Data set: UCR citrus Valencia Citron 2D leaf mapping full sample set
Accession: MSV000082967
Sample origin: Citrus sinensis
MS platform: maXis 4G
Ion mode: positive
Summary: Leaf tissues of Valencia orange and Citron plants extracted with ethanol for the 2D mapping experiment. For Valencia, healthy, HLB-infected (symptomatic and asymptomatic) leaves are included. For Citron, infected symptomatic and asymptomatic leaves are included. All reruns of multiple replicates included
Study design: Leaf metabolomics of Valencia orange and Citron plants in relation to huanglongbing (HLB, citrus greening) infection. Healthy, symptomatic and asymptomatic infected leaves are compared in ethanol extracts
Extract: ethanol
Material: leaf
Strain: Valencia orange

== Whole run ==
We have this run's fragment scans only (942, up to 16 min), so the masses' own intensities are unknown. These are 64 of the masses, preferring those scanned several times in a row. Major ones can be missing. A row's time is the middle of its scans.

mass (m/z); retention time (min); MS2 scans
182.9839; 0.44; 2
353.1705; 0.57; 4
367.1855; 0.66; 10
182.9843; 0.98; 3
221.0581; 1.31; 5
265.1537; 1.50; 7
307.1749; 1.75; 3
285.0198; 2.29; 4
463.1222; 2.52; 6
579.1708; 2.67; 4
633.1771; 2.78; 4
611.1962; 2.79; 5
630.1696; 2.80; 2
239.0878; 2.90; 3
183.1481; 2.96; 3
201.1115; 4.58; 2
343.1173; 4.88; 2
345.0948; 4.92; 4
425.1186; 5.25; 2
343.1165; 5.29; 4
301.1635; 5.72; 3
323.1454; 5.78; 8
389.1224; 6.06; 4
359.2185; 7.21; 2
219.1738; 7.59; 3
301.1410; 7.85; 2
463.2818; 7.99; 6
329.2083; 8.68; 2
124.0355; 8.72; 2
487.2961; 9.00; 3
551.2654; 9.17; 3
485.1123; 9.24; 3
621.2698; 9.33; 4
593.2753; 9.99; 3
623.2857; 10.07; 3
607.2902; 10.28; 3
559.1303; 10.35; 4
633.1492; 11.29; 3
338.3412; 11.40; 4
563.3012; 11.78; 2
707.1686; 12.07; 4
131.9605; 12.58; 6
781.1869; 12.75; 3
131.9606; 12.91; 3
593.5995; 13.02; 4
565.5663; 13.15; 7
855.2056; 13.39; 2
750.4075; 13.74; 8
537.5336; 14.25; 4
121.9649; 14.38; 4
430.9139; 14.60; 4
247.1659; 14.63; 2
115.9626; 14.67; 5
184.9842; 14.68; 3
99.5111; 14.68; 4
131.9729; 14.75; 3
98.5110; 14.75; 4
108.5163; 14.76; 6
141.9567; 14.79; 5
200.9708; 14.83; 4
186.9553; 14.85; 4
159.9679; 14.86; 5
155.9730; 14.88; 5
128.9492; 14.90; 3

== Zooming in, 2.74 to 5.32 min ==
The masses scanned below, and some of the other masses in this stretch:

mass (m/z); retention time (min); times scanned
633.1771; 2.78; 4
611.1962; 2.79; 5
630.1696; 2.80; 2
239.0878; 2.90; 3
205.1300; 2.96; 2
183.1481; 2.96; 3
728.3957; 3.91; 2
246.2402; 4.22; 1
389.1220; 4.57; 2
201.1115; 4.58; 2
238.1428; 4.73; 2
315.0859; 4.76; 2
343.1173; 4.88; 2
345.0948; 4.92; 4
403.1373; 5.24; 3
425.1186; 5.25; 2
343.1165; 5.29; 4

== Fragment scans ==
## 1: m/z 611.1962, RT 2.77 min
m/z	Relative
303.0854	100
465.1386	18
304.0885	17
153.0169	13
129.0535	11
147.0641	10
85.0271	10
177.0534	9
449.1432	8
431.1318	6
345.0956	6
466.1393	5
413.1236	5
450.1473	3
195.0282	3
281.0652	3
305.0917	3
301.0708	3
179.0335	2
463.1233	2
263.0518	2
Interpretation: Neutral formula C28H34O15 ([M+H]+); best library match Hesperidin, SMILES COc1ccc(C2CC(=O)c3c(O)cc(OC4OC(COC5OC(C)C(O)C(O)C5O)C(O)C(O)C4O)cc3O2)cc1O. The spectrum does not separate it from 7-[(2-O-alpha-L-Rhamnopyranosyl-beta-D-glucopyranosyl)oxy]-4',5-dihydroxy-3'-methoxyflavanone (COc1cc(C2CC(=O)c3c(O)cc(OC4OC(CO)C(O)C(O)C4OC4OC(C)C(O)C(O)C4O)cc3O2)ccc1O).
Fragment ions: 465.1386 C22H25O11+; 449.1432 C22H25O10+; 431.1318 C22H23O9+; 413.1236 C22H21O8+; 345.0956 C18H17O7+; 303.0854 C16H15O6+; 195.0282 C9H7O5+; 179.0335 C9H7O4+; 177.0534 C10H9O3+; 153.0169 C7H5O4+; 147.0641 C6H11O4+; 129.0535 C6H9O3+; 85.0271 C4H5O2+

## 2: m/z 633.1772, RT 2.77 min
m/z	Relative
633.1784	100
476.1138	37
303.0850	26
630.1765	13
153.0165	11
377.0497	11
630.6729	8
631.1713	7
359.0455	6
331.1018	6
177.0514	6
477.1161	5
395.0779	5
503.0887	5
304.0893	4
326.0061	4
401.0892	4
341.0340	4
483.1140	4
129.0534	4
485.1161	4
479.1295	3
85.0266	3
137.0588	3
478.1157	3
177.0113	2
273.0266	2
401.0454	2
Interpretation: Comes out with scan 1, and together they fit one molecule, C28H34O15, as [M+H]+ there and [M+Na]+ here. [M+Na]+ of C28H34O15: Hesperidin, COc1ccc(C2CC(=O)c3c(O)cc(OC4OC(COC5OC(C)C(O)C(O)C5O)C(O)C(O)C4O)cc3O2)cc1O, or an isomer much like it. (p = 0.94). Likely class: Flavonoids.
Fragment ions: 483.1140 C21H23O13+; 401.0454 C17H14NaO10+; 359.0455 C10H15O14+; 177.0514 C8H10NaO3+; 137.0588 C8H9O2+; 129.0534 C6H9O3+; 85.0266 C2H6NaO2+
Candidates for C28H34O15 [M+Na]+, with the chance of each: Hesperidin, COc1ccc(C2CC(=O)c3c(O)cc(OC4OC(COC5OC(C)C(O)C(O)C5O)C(O)C(O)C4O)cc3O2)cc1O, p=36%; Clematin, COc1cc(C2CC(=O)c3c(O)cc(OC4OC(COC5OC(C)C(O)C(O)C5O)C(O)C(O)C4O)cc3O2)ccc1O, p=11%; Neohesperidin, COc1ccc(C2CC(=O)c3c(O)cc(OC4OC(CO)C(O)C(O)C4OC4OC(C)C(O)C(O)C4O)cc3O2)cc1O, p=7%; COc1cc(C2CC(=O)c3c(O)cc(OC4OC(CO)C(O)C(O)C4OC4OC(C)C(O)C(O)C4O)cc3O2)ccc1O, p=5%; COc1ccc(C2CC(=O)c3c(O)cc(OC4OC(C(O)C5OC(C)C(O)C(O)C5O)C(O)C(O)C4O)cc3O2)cc1O, p=3%; none of these, p=38%

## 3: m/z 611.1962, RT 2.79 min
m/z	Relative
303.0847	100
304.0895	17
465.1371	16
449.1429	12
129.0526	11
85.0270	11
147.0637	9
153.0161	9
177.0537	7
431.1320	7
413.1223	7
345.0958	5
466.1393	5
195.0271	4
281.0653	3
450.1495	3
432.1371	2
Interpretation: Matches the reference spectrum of Hesperidin. Formula C28H34O15, ion [M+H]+, structure COc1ccc(C2CC(=O)c3c(O)cc(OC4OC(COC5OC(C)C(O)C(O)C5O)C(O)C(O)C4O)cc3O2)cc1O. Ambiguous: Neohesperidin (COc1ccc(C2CC(=O)c3c(O)cc(OC4OC(CO)C(O)C(O)C4OC4OC(C)C(O)C(O)C4O)cc3O2)cc1O) fits too. (Flavonoids).
Fragment ions: 465.1371 C22H25O11+; 449.1429 C22H25O10+; 431.1320 C22H23O9+; 413.1223 C22H21O8+; 345.0958 C18H17O7+; 303.0847 C16H15O6+; 195.0271 C9H7O5+; 177.0537 C10H9O3+; 147.0637 C6H11O4+; 85.0270 C4H5O2+

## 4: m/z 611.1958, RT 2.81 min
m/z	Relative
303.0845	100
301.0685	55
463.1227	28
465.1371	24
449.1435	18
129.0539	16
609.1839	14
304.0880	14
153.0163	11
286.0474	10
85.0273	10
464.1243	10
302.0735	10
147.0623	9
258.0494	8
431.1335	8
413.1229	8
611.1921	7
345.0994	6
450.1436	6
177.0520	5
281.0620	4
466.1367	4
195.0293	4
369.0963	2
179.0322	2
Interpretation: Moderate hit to Hesperidin, COc1ccc(C2CC(=O)c3c(O)cc(OC4OC(COC5OC(C)C(O)C(O)C5O)C(O)C(O)C4O)cc3O2)cc1O; C28H34O15 as [M+H]+. The formula is firmer than the structure. The isomer Neohesperidin (COc1ccc(C2CC(=O)c3c(O)cc(OC4OC(CO)C(O)C(O)C4OC4OC(C)C(O)C(O)C4O)cc3O2)cc1O) fits about as well. Compound class: Phenylpropanoids and polyketides > Flavonoids.
Fragment ions: 611.1921 C28H35O15+ precursor; 465.1371 C22H25O11+; 449.1435 C22H25O10+; 431.1335 C22H23O9+; 413.1229 C22H21O8+; 369.0963 C20H17O7+; 345.0994 C11H21O12+; 303.0845 C16H15O6+; 301.0685 C16H13O6+; 195.0293 C9H7O5+; 179.0322 C9H7O4+; 129.0539 C6H9O3+; 85.0273 C4H5O2+

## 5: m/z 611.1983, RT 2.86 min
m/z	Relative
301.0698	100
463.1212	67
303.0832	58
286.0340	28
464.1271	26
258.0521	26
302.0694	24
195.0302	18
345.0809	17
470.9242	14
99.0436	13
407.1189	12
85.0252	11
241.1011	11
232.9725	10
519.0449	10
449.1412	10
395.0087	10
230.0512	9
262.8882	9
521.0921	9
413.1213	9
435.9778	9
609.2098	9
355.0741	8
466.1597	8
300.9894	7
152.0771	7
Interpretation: Likely formula C28H34O15 ([M+H]+, ion C28H35O15+). (p = 0.98).
Fragment ions: 463.1212 C22H23O11+; 449.1412 C22H25O10+; 413.1213 C22H21O8+; 407.1189 C16H23O12+; 395.0087 C12H11O15+; 345.0809 C14H17O10+; 303.0832 C16H15O6+; 301.0698 C16H13O6+; 241.1011 C19H13+; 99.0436 C5H7O2+
Candidates for C28H34O15 [M+H]+, with the chance of each: Hesperidin, COc1ccc(C2CC(=O)c3c(O)cc(OC4OC(COC5OC(C)C(O)C(O)C5O)C(O)C(O)C4O)cc3O2)cc1O, p=20%; COc1cc(C2Oc3cc(O)cc(OC4OC(CO)C(O)C(O)C4O)c3C=C2OC2OC(C)C(O)C(O)C2O)ccc1O, p=7%; Neohesperidin, COc1ccc(C2CC(=O)c3c(O)cc(OC4OC(CO)C(O)C(O)C4OC4OC(C)C(O)C(O)C4O)cc3O2)cc1O, p=4%; none of these, p=69%

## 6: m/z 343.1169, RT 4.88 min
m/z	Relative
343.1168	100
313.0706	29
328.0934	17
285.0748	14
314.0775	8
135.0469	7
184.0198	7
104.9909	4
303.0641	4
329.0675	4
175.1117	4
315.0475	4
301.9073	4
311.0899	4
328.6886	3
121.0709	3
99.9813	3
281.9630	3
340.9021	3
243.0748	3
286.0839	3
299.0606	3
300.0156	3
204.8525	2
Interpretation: Likely formula C19H18O6 ([M+H]+, ion C19H19O6+). (p = 0.92).
Fragment ions: 343.1168 C19H19O6+ precursor; 313.0706 C17H13O6+; 311.0899 C18H15O5+; 285.0748 C16H13O5+; 175.1117 C12H15O+

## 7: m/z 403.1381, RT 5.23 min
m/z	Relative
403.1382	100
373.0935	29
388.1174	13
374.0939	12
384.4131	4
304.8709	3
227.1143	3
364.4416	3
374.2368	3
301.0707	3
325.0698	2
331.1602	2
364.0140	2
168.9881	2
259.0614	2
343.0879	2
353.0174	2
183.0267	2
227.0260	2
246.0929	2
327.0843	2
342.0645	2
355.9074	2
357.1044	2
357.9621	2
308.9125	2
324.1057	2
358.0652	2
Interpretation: Likely formula C21H22O8 ([M+H]+, ion C21H23O8+). (p = 0.95). Likely class: Flavonoids.
Fragment ions: 403.1382 C21H23O8+ precursor; 373.0935 C19H17O8+; 327.0843 C18H15O6+; 325.0698 C18H13O6+; 301.0707 C16H13O6+; 259.0614 C14H11O5+; 183.0267 C8H7O5+
Candidates for C21H22O8 [M+H]+, with the chance of each: Nobiletin, COc1ccc(-c2cc(=O)c3c(OC)c(OC)c(OC)c(OC)c3o2)cc1OC, p=16%; COc1ccc(OC)c(-c2cc(=O)c3c(OC)c(OC)c(OC)c(OC)c3o2)c1, p=10%; Hexamethylquercetagetin, COc1ccc(-c2oc3cc(OC)c(OC)c(OC)c3c(=O)c2OC)cc1OC, p=9%; none of these, p=65%

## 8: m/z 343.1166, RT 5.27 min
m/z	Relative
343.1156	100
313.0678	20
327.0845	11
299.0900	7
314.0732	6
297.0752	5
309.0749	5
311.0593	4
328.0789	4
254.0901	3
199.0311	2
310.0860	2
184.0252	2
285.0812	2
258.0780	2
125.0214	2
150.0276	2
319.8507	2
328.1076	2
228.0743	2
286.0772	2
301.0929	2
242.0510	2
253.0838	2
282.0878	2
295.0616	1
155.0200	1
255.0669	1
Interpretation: Likely formula C19H18O6 ([M+H]+, ion C19H19O6+). (p = 0.97).
Fragment ions: 343.1156 C19H19O6+ precursor; 327.0845 C18H15O6+; 313.0678 C17H13O6+; 309.0749 C18H13O5+; 299.0900 C17H15O5+; 297.0752 C17H13O5+; 295.0616 C17H11O5+; 253.0838 C16H13O3+

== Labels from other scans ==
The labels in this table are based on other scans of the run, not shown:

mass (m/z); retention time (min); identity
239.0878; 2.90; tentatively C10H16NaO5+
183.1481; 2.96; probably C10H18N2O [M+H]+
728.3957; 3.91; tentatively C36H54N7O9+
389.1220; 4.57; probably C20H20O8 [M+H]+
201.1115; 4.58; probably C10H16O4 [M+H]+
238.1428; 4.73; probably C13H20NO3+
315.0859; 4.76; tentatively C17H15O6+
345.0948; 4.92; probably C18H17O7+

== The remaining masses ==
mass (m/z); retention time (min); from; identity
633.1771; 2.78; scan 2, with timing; probably [M+Na]+ of the molecule that gives 611.1962 (putatively Hesperidin or an isomer)
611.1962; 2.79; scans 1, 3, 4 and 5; putatively Hesperidin or an isomer, C28H34O15 [M+H]+
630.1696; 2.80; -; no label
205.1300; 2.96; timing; probably [M+Na]+ of the molecule that gives 183.1481 (C10H18N2O)
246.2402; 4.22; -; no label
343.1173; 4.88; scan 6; probably C19H18O6 [M+H]+
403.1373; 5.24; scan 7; probably C21H22O8 [M+H]+
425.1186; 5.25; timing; probably [M+Na]+ of the molecule that gives 403.1373 (C21H22O8)
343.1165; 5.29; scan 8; probably C19H18O6 [M+H]+

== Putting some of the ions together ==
- At 2.79 min, 2 masses probably come from one molecule, putatively Hesperidin or an isomer (C28H34O15): 611.1962 [M+H]+ and 633.1771 [M+Na]+.
- At 2.96 min, 2 masses probably come from one molecule, C10H18N2O: 183.1481 [M+H]+ and 205.1300 [M+Na]+.
- At 5.24 min, 2 masses probably come from one molecule, C21H22O8: 403.1373 [M+H]+ and 425.1186 [M+Na]+.